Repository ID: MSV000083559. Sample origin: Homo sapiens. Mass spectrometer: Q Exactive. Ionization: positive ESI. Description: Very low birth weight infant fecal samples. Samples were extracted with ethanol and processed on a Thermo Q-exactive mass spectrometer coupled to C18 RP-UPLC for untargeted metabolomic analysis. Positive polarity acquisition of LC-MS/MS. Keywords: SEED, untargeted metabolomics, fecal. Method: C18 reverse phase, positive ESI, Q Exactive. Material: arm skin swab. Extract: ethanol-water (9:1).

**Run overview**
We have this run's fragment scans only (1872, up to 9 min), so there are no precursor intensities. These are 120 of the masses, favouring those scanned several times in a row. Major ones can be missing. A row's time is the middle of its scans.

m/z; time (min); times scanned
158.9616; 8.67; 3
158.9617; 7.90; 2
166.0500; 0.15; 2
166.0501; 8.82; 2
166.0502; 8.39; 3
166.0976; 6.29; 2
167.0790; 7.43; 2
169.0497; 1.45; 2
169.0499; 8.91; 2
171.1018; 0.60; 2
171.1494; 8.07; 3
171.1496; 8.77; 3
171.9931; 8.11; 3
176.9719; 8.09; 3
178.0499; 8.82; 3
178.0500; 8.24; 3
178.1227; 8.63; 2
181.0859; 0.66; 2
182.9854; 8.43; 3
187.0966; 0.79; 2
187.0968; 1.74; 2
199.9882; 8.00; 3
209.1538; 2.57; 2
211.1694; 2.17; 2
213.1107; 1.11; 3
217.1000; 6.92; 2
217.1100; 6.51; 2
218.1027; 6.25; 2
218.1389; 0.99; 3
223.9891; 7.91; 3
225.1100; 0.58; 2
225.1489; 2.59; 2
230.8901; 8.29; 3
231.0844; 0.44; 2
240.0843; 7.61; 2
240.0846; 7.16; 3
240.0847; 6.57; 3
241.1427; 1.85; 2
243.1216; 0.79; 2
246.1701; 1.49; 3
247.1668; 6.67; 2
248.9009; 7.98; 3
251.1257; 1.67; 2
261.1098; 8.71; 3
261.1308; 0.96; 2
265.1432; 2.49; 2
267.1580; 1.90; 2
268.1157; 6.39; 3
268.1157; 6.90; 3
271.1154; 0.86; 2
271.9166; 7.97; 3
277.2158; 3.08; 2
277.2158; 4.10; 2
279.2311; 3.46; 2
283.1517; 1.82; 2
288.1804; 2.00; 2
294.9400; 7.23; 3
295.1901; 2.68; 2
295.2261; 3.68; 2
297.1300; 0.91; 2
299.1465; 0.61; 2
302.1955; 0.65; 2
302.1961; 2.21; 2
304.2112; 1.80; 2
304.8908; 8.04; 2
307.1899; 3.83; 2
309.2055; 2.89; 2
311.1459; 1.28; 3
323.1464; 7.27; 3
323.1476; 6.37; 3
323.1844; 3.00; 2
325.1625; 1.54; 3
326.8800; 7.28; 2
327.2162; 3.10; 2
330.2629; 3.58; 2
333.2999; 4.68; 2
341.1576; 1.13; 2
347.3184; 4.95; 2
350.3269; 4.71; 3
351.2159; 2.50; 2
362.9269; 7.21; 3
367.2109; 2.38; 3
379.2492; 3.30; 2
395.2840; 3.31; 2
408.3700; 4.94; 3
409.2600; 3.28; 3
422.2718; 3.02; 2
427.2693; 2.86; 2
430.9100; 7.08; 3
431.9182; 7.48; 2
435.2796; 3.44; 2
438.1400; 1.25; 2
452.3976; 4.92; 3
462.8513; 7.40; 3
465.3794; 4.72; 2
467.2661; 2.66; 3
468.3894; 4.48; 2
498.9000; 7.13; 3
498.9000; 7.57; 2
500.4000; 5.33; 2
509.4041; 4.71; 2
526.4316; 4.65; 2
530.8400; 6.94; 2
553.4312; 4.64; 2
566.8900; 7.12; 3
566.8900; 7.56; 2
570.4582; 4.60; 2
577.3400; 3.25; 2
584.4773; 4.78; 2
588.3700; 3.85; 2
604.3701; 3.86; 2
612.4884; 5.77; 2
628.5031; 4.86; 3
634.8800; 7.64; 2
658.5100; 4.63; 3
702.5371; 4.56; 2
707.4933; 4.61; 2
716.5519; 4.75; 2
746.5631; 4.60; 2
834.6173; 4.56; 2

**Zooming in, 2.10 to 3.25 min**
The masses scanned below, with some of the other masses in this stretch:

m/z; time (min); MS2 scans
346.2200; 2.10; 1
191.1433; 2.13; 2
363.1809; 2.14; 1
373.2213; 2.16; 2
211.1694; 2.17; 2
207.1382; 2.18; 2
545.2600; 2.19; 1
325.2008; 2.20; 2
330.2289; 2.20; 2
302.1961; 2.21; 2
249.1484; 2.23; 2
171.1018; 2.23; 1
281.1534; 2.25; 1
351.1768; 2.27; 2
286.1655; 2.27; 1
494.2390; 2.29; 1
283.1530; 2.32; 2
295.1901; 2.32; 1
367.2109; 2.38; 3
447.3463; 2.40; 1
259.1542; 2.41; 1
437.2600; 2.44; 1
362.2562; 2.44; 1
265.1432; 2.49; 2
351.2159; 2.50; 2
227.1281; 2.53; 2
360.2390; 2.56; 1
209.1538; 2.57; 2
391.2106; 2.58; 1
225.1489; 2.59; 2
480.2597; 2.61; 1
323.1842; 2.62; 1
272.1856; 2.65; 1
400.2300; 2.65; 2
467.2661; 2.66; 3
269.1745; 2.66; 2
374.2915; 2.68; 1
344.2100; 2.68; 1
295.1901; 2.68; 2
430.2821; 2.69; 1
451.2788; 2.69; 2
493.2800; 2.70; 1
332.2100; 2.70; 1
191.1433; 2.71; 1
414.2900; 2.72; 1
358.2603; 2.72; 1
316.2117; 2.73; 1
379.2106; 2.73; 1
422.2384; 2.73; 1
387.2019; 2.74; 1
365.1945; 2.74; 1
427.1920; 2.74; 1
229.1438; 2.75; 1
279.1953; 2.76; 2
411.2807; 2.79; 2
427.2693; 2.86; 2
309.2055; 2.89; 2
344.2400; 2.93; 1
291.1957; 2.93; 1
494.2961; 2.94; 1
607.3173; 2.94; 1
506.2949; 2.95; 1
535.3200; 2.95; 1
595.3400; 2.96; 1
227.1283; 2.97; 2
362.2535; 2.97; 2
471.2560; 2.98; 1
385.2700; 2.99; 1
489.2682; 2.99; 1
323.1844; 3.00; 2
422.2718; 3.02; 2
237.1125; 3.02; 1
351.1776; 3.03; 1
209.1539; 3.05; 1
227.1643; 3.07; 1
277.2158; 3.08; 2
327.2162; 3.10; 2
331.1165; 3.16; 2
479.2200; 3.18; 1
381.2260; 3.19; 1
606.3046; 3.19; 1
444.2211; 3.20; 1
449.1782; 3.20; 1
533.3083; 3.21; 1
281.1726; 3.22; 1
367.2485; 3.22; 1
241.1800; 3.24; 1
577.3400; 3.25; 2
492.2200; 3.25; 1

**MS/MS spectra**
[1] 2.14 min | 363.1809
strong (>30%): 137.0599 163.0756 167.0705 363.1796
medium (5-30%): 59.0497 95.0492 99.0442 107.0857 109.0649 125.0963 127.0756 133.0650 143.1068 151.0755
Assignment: Tentative composition C18H28NaO6+. This ion alone may not settle the call.
Peaks: 363.1796 precursor; 167.0705 C9H11O3+; 163.0756 C10H11O2+; 151.0755 C9H11O2+; 143.1068 C8H15O2+; 137.0599 C8H9O2+; 133.0650 C9H9O+; 127.0756 C7H11O2+; 109.0649 C7H9O+; 107.0857 C8H11+; 99.0442 C5H7O2+; 95.0492 C6H7O+; 59.0497 C3H7O+

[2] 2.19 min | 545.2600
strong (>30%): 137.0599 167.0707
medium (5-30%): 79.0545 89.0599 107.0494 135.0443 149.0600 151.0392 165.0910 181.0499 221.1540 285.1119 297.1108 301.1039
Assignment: Tentative composition C26H41O12+.
Peaks: 297.1108 C18H17O4+; 285.1119 C17H17O4+; 221.1540 C14H21O2+; 181.0499 C9H9O4+; 167.0707 C9H11O3+; 165.0910 C10H13O2+; 151.0392 C8H7O3+; 149.0600 C9H9O2+; 137.0599 C8H9O2+; 135.0443 C8H7O2+; 107.0494 C7H7O+; 89.0599 C4H9O2+; 79.0545 C6H7+

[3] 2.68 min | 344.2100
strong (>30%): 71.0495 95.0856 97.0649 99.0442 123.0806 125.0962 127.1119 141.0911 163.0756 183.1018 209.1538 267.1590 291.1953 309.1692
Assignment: Likely formula C17H26O6 ([M+NH4]+, ion C17H30NO6+). A better scan would help confirm this.
Peaks: 309.1692 C17H25O5+; 267.1590 C15H23O4+; 209.1538 C13H21O2+; 183.1018 C10H15O3+; 163.0756 C10H11O2+; 141.0911 C8H13O2+; 127.1119 C8H15O+; 99.0442 C5H7O2+; 97.0649 C6H9O+; 95.0856 C7H11+; 71.0495 C4H7O+

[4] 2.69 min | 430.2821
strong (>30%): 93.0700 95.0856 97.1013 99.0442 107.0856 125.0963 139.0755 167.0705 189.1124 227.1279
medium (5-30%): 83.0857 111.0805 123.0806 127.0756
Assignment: Likely formula C22H36O7 ([M+NH4]+, ion C22H40NO7+).
Peaks: 227.1279 C12H19O4+; 189.1124 C9H17O4+; 167.0705 C9H11O3+; 139.0755 C8H11O2+; 127.0756 C7H11O2+; 111.0805 C7H11O+; 107.0856 C8H11+; 99.0442 C5H7O2+; 97.1013 C7H13+; 95.0856 C7H11+; 93.0700 C7H9+; 83.0857 C6H11+

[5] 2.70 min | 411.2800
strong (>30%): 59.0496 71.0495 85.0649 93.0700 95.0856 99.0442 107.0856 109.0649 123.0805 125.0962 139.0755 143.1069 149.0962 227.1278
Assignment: Fragments with one fitting formula: 107.0856 C8H11+, 95.0856 C7H11+, 93.0700 C7H9+, 59.0496 C3H7O+.

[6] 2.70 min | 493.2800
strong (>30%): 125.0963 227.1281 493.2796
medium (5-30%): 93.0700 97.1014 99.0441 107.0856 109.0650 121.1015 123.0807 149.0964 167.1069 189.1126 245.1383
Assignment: Tentative composition C27H41O8+. A better scan would help confirm this.
Peaks: 493.2796 precursor; 245.1383 C12H21O5+; 227.1281 C12H19O4+; 189.1126 C9H17O4+; 167.1069 C10H15O2+; 149.0964 C10H13O+; 109.0650 C7H9O+; 107.0856 C8H11+; 99.0441 C5H7O2+; 97.1014 C7H13+; 93.0700 C7H9+

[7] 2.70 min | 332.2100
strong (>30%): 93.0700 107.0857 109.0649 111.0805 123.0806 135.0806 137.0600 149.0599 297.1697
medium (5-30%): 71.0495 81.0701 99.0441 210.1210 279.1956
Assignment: Fragments with one fitting formula: 107.0857 C8H11+, 93.0700 C7H9+, 81.0701 C6H9+.

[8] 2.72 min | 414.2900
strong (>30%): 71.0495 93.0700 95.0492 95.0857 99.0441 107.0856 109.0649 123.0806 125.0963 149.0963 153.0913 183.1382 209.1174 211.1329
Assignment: Fragments with one fitting formula: 107.0856 C8H11+, 95.0857 C7H11+, 93.0700 C7H9+.

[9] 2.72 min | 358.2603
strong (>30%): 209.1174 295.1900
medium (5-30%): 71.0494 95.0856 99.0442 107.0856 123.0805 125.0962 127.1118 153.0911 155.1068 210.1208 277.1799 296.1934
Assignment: Tentative composition C19H36NO5+.
Peaks: 295.1900 C17H27O4+; 277.1799 C17H25O3+; 155.1068 C9H15O2+; 153.0911 C9H13O2+; 127.1118 C8H15O+; 107.0856 C8H11+; 99.0442 C5H7O2+; 95.0856 C7H11+; 71.0494 C4H7O+

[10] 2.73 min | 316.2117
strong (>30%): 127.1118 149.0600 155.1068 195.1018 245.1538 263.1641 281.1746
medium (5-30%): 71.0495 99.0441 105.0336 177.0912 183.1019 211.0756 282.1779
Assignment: Likely formula C16H26O5 ([M+NH4]+, ion C16H30NO5+).
Peaks: 281.1746 C16H25O4+; 263.1641 C16H23O3+; 245.1538 C16H21O2+; 183.1019 C10H15O3+; 155.1068 C9H15O2+; 149.0600 C9H9O2+; 127.1118 C8H15O+; 105.0336 C7H5O+; 99.0441 C5H7O2+; 71.0495 C4H7O+

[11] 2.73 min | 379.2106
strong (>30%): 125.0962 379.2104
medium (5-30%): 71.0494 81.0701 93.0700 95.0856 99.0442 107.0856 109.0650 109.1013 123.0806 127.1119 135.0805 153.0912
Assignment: Tentative composition C19H32NaO6+. This ion alone may not settle the call.
Peaks: 379.2104 precursor; 153.0912 C9H13O2+; 135.0805 C9H11O+; 127.1119 C8H15O+; 109.1013 C8H13+; 109.0650 C7H9O+; 107.0856 C8H11+; 99.0442 C5H7O2+; 95.0856 C7H11+; 93.0700 C7H9+; 81.0701 C6H9+; 71.0494 C4H7O+

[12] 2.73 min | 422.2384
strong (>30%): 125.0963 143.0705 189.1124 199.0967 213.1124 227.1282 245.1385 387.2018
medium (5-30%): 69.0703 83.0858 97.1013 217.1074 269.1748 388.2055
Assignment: Tentative composition C19H36NO9+.
Peaks: 387.2018 C19H31O8+; 269.1748 C15H25O4+; 245.1385 C12H21O5+; 227.1282 C12H19O4+; 217.1074 C10H17O5+; 213.1124 C11H17O4+; 199.0967 C10H15O4+; 189.1124 C9H17O4+; 143.0705 C7H11O3+; 97.1013 C7H13+; 83.0858 C6H11+; 69.0703 C5H9+

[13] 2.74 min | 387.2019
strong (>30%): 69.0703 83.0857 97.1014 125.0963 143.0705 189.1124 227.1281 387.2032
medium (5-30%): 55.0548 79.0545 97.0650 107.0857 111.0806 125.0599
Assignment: Likely formula C19H30O8 ([M+H]+, ion C19H31O8+).
Peaks: 387.2032 precursor; 227.1281 C12H19O4+; 189.1124 C9H17O4+; 143.0705 C7H11O3+; 125.0599 C7H9O2+; 111.0806 C7H11O+; 107.0857 C8H11+; 97.1014 C7H13+; 97.0650 C6H9O+; 83.0857 C6H11+; 79.0545 C6H7+; 69.0703 C5H9+; 55.0548 C4H7+

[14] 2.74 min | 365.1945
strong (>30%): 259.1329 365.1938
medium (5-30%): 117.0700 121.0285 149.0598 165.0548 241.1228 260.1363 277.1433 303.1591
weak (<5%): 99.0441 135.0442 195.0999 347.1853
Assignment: Tentative composition C20H29O6+. A better scan would help confirm this.
Peaks: 365.1938 precursor; 347.1853 C20H27O5+; 303.1591 C18H23O4+; 277.1433 C16H21O4+; 259.1329 C16H19O3+; 165.0548 C9H9O3+; 149.0598 C9H9O2+; 135.0442 C8H7O2+; 121.0285 C7H5O2+; 117.0700 C9H9+; 99.0441 C5H7O2+

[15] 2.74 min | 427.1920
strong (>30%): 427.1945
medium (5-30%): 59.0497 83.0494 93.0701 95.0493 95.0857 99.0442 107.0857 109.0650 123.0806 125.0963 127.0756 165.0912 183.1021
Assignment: Fragments with one fitting formula: 107.0857 C8H11+, 95.0857 C7H11+, 93.0701 C7H9+, 59.0497 C3H7O+. Formula candidates: C28H27O4+ 0.18; C16H31N2O11+ 0.10.

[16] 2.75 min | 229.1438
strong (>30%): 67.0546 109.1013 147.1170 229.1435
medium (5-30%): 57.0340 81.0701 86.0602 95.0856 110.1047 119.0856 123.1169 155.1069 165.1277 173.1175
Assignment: Likely formula C12H20O4 ([M+H]+, ion C12H21O4+).
Peaks: 229.1435 precursor; 173.1175 C9H17O3+; 165.1277 C11H17O+; 155.1069 C9H15O2+; 147.1170 C11H15+; 123.1169 C9H15+; 119.0856 C9H11+; 109.1013 C8H13+; 95.0856 C7H11+; 81.0701 C6H9+; 67.0546 C5H7+; 57.0340 C3H5O+

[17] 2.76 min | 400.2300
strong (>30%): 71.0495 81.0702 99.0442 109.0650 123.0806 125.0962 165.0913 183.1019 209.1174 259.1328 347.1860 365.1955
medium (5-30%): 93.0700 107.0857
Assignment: Likely formula C20H30O7 ([M+NH4]+, ion C20H34NO7+).
Peaks: 365.1955 C20H29O6+; 347.1860 C20H27O5+; 209.1174 C12H17O3+; 183.1019 C10H15O3+; 165.0913 C10H13O2+; 109.0650 C7H9O+; 107.0857 C8H11+; 99.0442 C5H7O2+; 93.0700 C7H9+; 81.0702 C6H9+; 71.0495 C4H7O+

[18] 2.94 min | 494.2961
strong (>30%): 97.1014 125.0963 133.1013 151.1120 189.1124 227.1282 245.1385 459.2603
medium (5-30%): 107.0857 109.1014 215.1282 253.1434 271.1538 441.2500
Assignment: Tentative composition C23H44NO10+.
Peaks: 459.2603 C23H39O9+; 441.2500 C23H37O8+; 271.1538 C14H23O5+; 253.1434 C14H21O4+; 245.1385 C12H21O5+; 227.1282 C12H19O4+; 215.1282 C11H19O4+; 189.1124 C9H17O4+; 151.1120 C10H15O+; 133.1013 C10H13+; 109.1014 C8H13+; 107.0857 C8H11+; 97.1014 C7H13+

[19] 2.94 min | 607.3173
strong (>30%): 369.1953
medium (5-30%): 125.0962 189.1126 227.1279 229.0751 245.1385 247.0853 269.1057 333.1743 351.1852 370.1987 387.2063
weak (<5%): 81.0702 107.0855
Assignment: Formula candidates: C29H53O9P2+ 0.20.

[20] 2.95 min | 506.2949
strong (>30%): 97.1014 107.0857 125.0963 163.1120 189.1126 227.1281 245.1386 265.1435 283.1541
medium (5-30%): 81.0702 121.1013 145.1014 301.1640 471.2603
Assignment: Likely formula C24H40O10 ([M+NH4]+, ion C24H44NO10+). A better scan would help confirm this.
Peaks: 471.2603 C24H39O9+; 301.1640 C15H25O6+; 283.1541 C15H23O5+; 265.1435 C15H21O4+; 245.1386 C12H21O5+; 227.1281 C12H19O4+; 189.1126 C9H17O4+; 163.1120 C11H15O+; 145.1014 C11H13+; 107.0857 C8H11+; 97.1014 C7H13+; 81.0702 C6H9+

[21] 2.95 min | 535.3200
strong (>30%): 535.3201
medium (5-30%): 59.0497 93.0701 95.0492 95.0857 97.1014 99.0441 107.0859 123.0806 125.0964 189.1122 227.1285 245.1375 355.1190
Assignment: Fragments with one fitting formula: 107.0859 C8H11+, 97.1014 C7H13+, 95.0857 C7H11+, 93.0701 C7H9+, 59.0497 C3H7O+.

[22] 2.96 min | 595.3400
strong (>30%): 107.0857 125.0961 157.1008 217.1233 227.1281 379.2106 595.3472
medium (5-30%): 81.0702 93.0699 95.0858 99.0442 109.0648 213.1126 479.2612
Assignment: Fragments with one fitting formula: 107.0857 C8H11+, 95.0858 C7H11+, 93.0699 C7H9+, 81.0702 C6H9+. Formula candidates: C32H52O8P+ 0.19.

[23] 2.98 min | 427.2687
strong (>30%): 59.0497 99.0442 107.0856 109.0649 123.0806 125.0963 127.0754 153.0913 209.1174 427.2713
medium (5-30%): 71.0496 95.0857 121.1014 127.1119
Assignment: Tentative composition C23H39O7+. A better scan would help confirm this.
Peaks: 427.2713 precursor; 209.1174 C12H17O3+; 153.0913 C9H13O2+; 127.1119 C8H15O+; 127.0754 C7H11O2+; 109.0649 C7H9O+; 107.0856 C8H11+; 99.0442 C5H7O2+; 95.0857 C7H11+; 71.0496 C4H7O+; 59.0497 C3H7O+

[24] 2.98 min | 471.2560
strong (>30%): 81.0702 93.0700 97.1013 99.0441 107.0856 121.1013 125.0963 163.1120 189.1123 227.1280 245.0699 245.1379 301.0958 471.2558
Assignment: Appears at about the same time as scan 20, and the two masses fit one molecule, C24H40O10, as [M+NH4]+ there and [M+H-H2O]+ here. So this ion is probably C24H39O9+.
Peaks: 471.2558 precursor; 245.1379 C12H21O5+; 227.1280 C12H19O4+; 189.1123 C9H17O4+; 163.1120 C11H15O+; 107.0856 C8H11+; 99.0441 C5H7O2+; 97.1013 C7H13+; 93.0700 C7H9+; 81.0702 C6H9+

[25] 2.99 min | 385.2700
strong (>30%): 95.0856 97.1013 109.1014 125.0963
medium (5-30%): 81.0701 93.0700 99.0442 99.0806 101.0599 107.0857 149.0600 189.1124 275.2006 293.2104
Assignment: Tentative composition C20H37N2O5+. This ion alone may not settle the call.
Peaks: 293.2104 C18H29O3+; 275.2006 C18H27O2+; 189.1124 C9H17O4+; 149.0600 C9H9O2+; 109.1014 C8H13+; 107.0857 C8H11+; 101.0599 C5H9O2+; 99.0806 C6H11O+; 99.0442 C5H7O2+; 97.1013 C7H13+; 95.0856 C7H11+; 93.0700 C7H9+; 81.0701 C6H9+

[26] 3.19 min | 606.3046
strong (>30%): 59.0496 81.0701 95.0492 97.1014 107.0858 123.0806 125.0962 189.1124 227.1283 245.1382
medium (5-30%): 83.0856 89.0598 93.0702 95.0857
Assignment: Fragments with one fitting formula: 107.0858 C8H11+, 97.1014 C7H13+, 95.0857 C7H11+, 93.0702 C7H9+, 89.0598 C4H9O2+, 83.0856 C6H11+, 81.0701 C6H9+, 59.0496 C3H7O+. Possible markers: 89.0598 (polyethylene glycol unit). Formula candidates: C28H49NO11P+ 0.18; C35H44NO8+ 0.08.

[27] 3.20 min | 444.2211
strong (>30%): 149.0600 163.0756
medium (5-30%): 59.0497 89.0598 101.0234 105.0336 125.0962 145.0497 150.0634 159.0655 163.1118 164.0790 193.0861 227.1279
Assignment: Likely formula C21H30O9 ([M+NH4]+, ion C21H34NO9+).
Peaks: 227.1279 C12H19O4+; 193.0861 C11H13O3+; 163.1118 C11H15O+; 163.0756 C10H11O2+; 159.0655 C7H11O4+; 149.0600 C9H9O2+; 145.0497 C6H9O4+; 105.0336 C7H5O+; 101.0234 C4H5O3+; 89.0598 C4H9O2+; 59.0497 C3H7O+

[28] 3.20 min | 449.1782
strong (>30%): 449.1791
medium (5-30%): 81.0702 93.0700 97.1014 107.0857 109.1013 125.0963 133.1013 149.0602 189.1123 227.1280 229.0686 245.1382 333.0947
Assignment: Comes out with scan 27, and together they fit one molecule, C21H30O9, as [M+NH4]+ there and [M+Na]+ here. The ion is then C21H30NaO9+.
Peaks: 449.1791 precursor; 333.0947 C15H18NaO7+; 229.0686 C8H14NaO6+; 227.1280 C12H19O4+; 189.1123 C9H17O4+; 149.0602 C9H9O2+; 133.1013 C10H13+; 109.1013 C8H13+; 107.0857 C8H11+; 97.1014 C7H13+; 93.0700 C7H9+; 81.0702 C6H9+

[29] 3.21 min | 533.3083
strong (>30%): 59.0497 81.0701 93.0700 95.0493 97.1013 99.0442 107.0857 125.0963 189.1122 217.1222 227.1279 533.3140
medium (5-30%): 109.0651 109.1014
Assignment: Fragments with one fitting formula: 109.1014 C8H13+, 107.0857 C8H11+, 97.1013 C7H13+, 93.0700 C7H9+, 81.0701 C6H9+, 59.0497 C3H7O+. Formula candidates: C30H45O8+ 0.18.

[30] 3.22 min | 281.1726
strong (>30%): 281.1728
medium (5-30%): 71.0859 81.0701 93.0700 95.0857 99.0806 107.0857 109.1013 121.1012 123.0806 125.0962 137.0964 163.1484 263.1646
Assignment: Composition C16H25O4+; not identified further. A better scan would help confirm this.
Peaks: 281.1728 precursor; 263.1646 C16H23O3+; 163.1484 C12H19+; 137.0964 C9H13O+; 109.1013 C8H13+; 107.0857 C8H11+; 99.0806 C6H11O+; 95.0857 C7H11+; 93.0700 C7H9+; 81.0701 C6H9+; 71.0859 C5H11+

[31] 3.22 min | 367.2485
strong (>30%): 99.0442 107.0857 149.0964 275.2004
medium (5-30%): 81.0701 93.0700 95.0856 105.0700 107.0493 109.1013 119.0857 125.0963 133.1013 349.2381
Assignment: Tentatively the lipid MG 18:4;O (C21H34O5, [M+H]+).
Peaks: 349.2381 C21H33O4+; 275.2004 C18H27O2+; 149.0964 C10H13O+; 133.1013 C10H13+; 119.0857 C9H11+; 109.1013 C8H13+; 107.0857 C8H11+; 107.0493 C7H7O+; 105.0700 C8H9+; 99.0442 C5H7O2+; 95.0856 C7H11+; 93.0700 C7H9+; 81.0701 C6H9+

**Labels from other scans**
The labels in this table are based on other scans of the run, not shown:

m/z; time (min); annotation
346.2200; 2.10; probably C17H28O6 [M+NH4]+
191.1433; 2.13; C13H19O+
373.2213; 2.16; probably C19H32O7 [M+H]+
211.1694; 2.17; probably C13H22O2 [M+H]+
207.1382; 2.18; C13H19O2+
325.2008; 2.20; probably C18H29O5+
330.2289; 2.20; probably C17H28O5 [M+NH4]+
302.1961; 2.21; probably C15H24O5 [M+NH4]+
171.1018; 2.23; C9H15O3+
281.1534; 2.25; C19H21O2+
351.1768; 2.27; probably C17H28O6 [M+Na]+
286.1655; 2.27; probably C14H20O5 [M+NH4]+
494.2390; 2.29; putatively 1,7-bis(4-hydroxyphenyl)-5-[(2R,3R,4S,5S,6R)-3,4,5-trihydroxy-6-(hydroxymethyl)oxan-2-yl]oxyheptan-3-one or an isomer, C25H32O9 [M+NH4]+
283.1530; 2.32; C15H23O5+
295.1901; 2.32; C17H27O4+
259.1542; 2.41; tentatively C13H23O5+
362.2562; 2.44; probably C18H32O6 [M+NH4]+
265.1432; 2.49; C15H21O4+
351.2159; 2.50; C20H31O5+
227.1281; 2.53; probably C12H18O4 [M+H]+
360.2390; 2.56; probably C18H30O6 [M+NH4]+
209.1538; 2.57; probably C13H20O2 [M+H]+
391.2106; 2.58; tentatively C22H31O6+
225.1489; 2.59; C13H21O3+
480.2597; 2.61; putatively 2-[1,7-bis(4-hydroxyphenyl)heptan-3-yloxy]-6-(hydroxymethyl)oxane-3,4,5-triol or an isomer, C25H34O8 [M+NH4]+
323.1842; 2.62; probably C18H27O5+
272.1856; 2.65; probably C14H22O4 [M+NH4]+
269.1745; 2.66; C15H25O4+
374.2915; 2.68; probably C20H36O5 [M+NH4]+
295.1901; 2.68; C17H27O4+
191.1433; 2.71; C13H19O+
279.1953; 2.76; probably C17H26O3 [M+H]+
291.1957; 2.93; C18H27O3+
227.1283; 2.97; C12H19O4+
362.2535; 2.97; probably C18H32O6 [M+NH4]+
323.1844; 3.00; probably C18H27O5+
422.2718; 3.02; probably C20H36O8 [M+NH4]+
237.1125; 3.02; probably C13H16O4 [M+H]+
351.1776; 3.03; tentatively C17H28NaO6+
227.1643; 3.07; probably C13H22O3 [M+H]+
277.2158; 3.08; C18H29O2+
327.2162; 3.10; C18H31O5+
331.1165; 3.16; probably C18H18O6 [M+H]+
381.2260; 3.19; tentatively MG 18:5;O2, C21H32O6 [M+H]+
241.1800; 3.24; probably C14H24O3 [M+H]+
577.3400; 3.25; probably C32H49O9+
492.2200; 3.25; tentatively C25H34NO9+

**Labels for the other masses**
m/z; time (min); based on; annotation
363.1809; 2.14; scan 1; tentatively C18H28NaO6+
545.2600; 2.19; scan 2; tentatively C26H41O12+
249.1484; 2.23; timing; probably [M+H-2H2O]+ of the molecule that gives 302.1961 (C15H24O5)
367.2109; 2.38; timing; probably [M+Na]+ of the molecule that gives 362.2562 (C18H32O6)
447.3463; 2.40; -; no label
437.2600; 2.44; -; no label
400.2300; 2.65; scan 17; probably C20H30O7 [M+NH4]+
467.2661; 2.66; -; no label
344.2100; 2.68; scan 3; probably C17H26O6 [M+NH4]+
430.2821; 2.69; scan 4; probably C22H36O7 [M+NH4]+
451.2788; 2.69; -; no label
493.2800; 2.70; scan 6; tentatively C27H41O8+
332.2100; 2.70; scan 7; no label
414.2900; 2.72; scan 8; no label
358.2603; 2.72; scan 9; tentatively C19H36NO5+
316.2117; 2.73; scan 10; probably C16H26O5 [M+NH4]+
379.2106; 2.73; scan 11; tentatively C19H32NaO6+
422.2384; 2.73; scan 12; tentatively C19H36NO9+
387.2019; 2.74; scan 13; probably C19H30O8 [M+H]+
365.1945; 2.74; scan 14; tentatively C20H29O6+
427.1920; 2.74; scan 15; no label
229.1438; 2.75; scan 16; probably C12H20O4 [M+H]+
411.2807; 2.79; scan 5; no label
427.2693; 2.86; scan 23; tentatively C23H39O7+
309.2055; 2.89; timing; probably [M+H-2H2O]+ of the molecule that gives 362.2535 (C18H32O6)
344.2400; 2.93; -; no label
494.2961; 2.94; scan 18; tentatively C23H44NO10+
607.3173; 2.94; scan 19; no label
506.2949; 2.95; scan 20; probably C24H40O10 [M+NH4]+
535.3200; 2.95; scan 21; no label
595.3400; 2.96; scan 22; no label
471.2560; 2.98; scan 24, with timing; probably [M+H-H2O]+ of the molecule that gives 506.2949 (C24H40O10)
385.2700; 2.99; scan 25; tentatively C20H37N2O5+
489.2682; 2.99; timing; probably [M+H]+ of the molecule that gives 506.2949 (C24H40O10)
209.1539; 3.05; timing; probably [M+H-H2O]+ of the molecule that gives 227.1643 (C13H22O3)
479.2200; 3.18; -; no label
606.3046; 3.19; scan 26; no label
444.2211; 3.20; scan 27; probably C21H30O9 [M+NH4]+
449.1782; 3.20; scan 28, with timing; probably [M+Na]+ of the molecule that gives 444.2211 (C21H30O9)
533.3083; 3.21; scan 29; no label
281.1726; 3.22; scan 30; probably C16H25O4+
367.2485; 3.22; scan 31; tentatively MG 18:4;O, C21H34O5 [M+H]+

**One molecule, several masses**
- At 2.21 min, 2 masses probably come from one molecule, C15H24O5: 302.1961 [M+NH4]+ and 249.1484 [M+H-2H2O]+.
- At 2.44 min, 2 masses probably come from one molecule, C18H32O6: 362.2562 [M+NH4]+ and 367.2109 [M+Na]+.
- At 2.95 min, 3 masses probably come from one molecule, C24H40O10: 506.2949 [M+NH4]+, 489.2682 [M+H]+ and 471.2560 [M+H-H2O]+.
- At 2.97 min, 2 masses probably come from one molecule, C18H32O6: 362.2535 [M+NH4]+ and 309.2055 [M+H-2H2O]+.
- At 3.07 min, 2 masses probably come from one molecule, C13H22O3: 227.1643 [M+H]+ and 209.1539 [M+H-H2O]+.
- At 3.20 min, 2 masses probably come from one molecule, C21H30O9: 444.2211 [M+NH4]+ and 449.1782 [M+Na]+.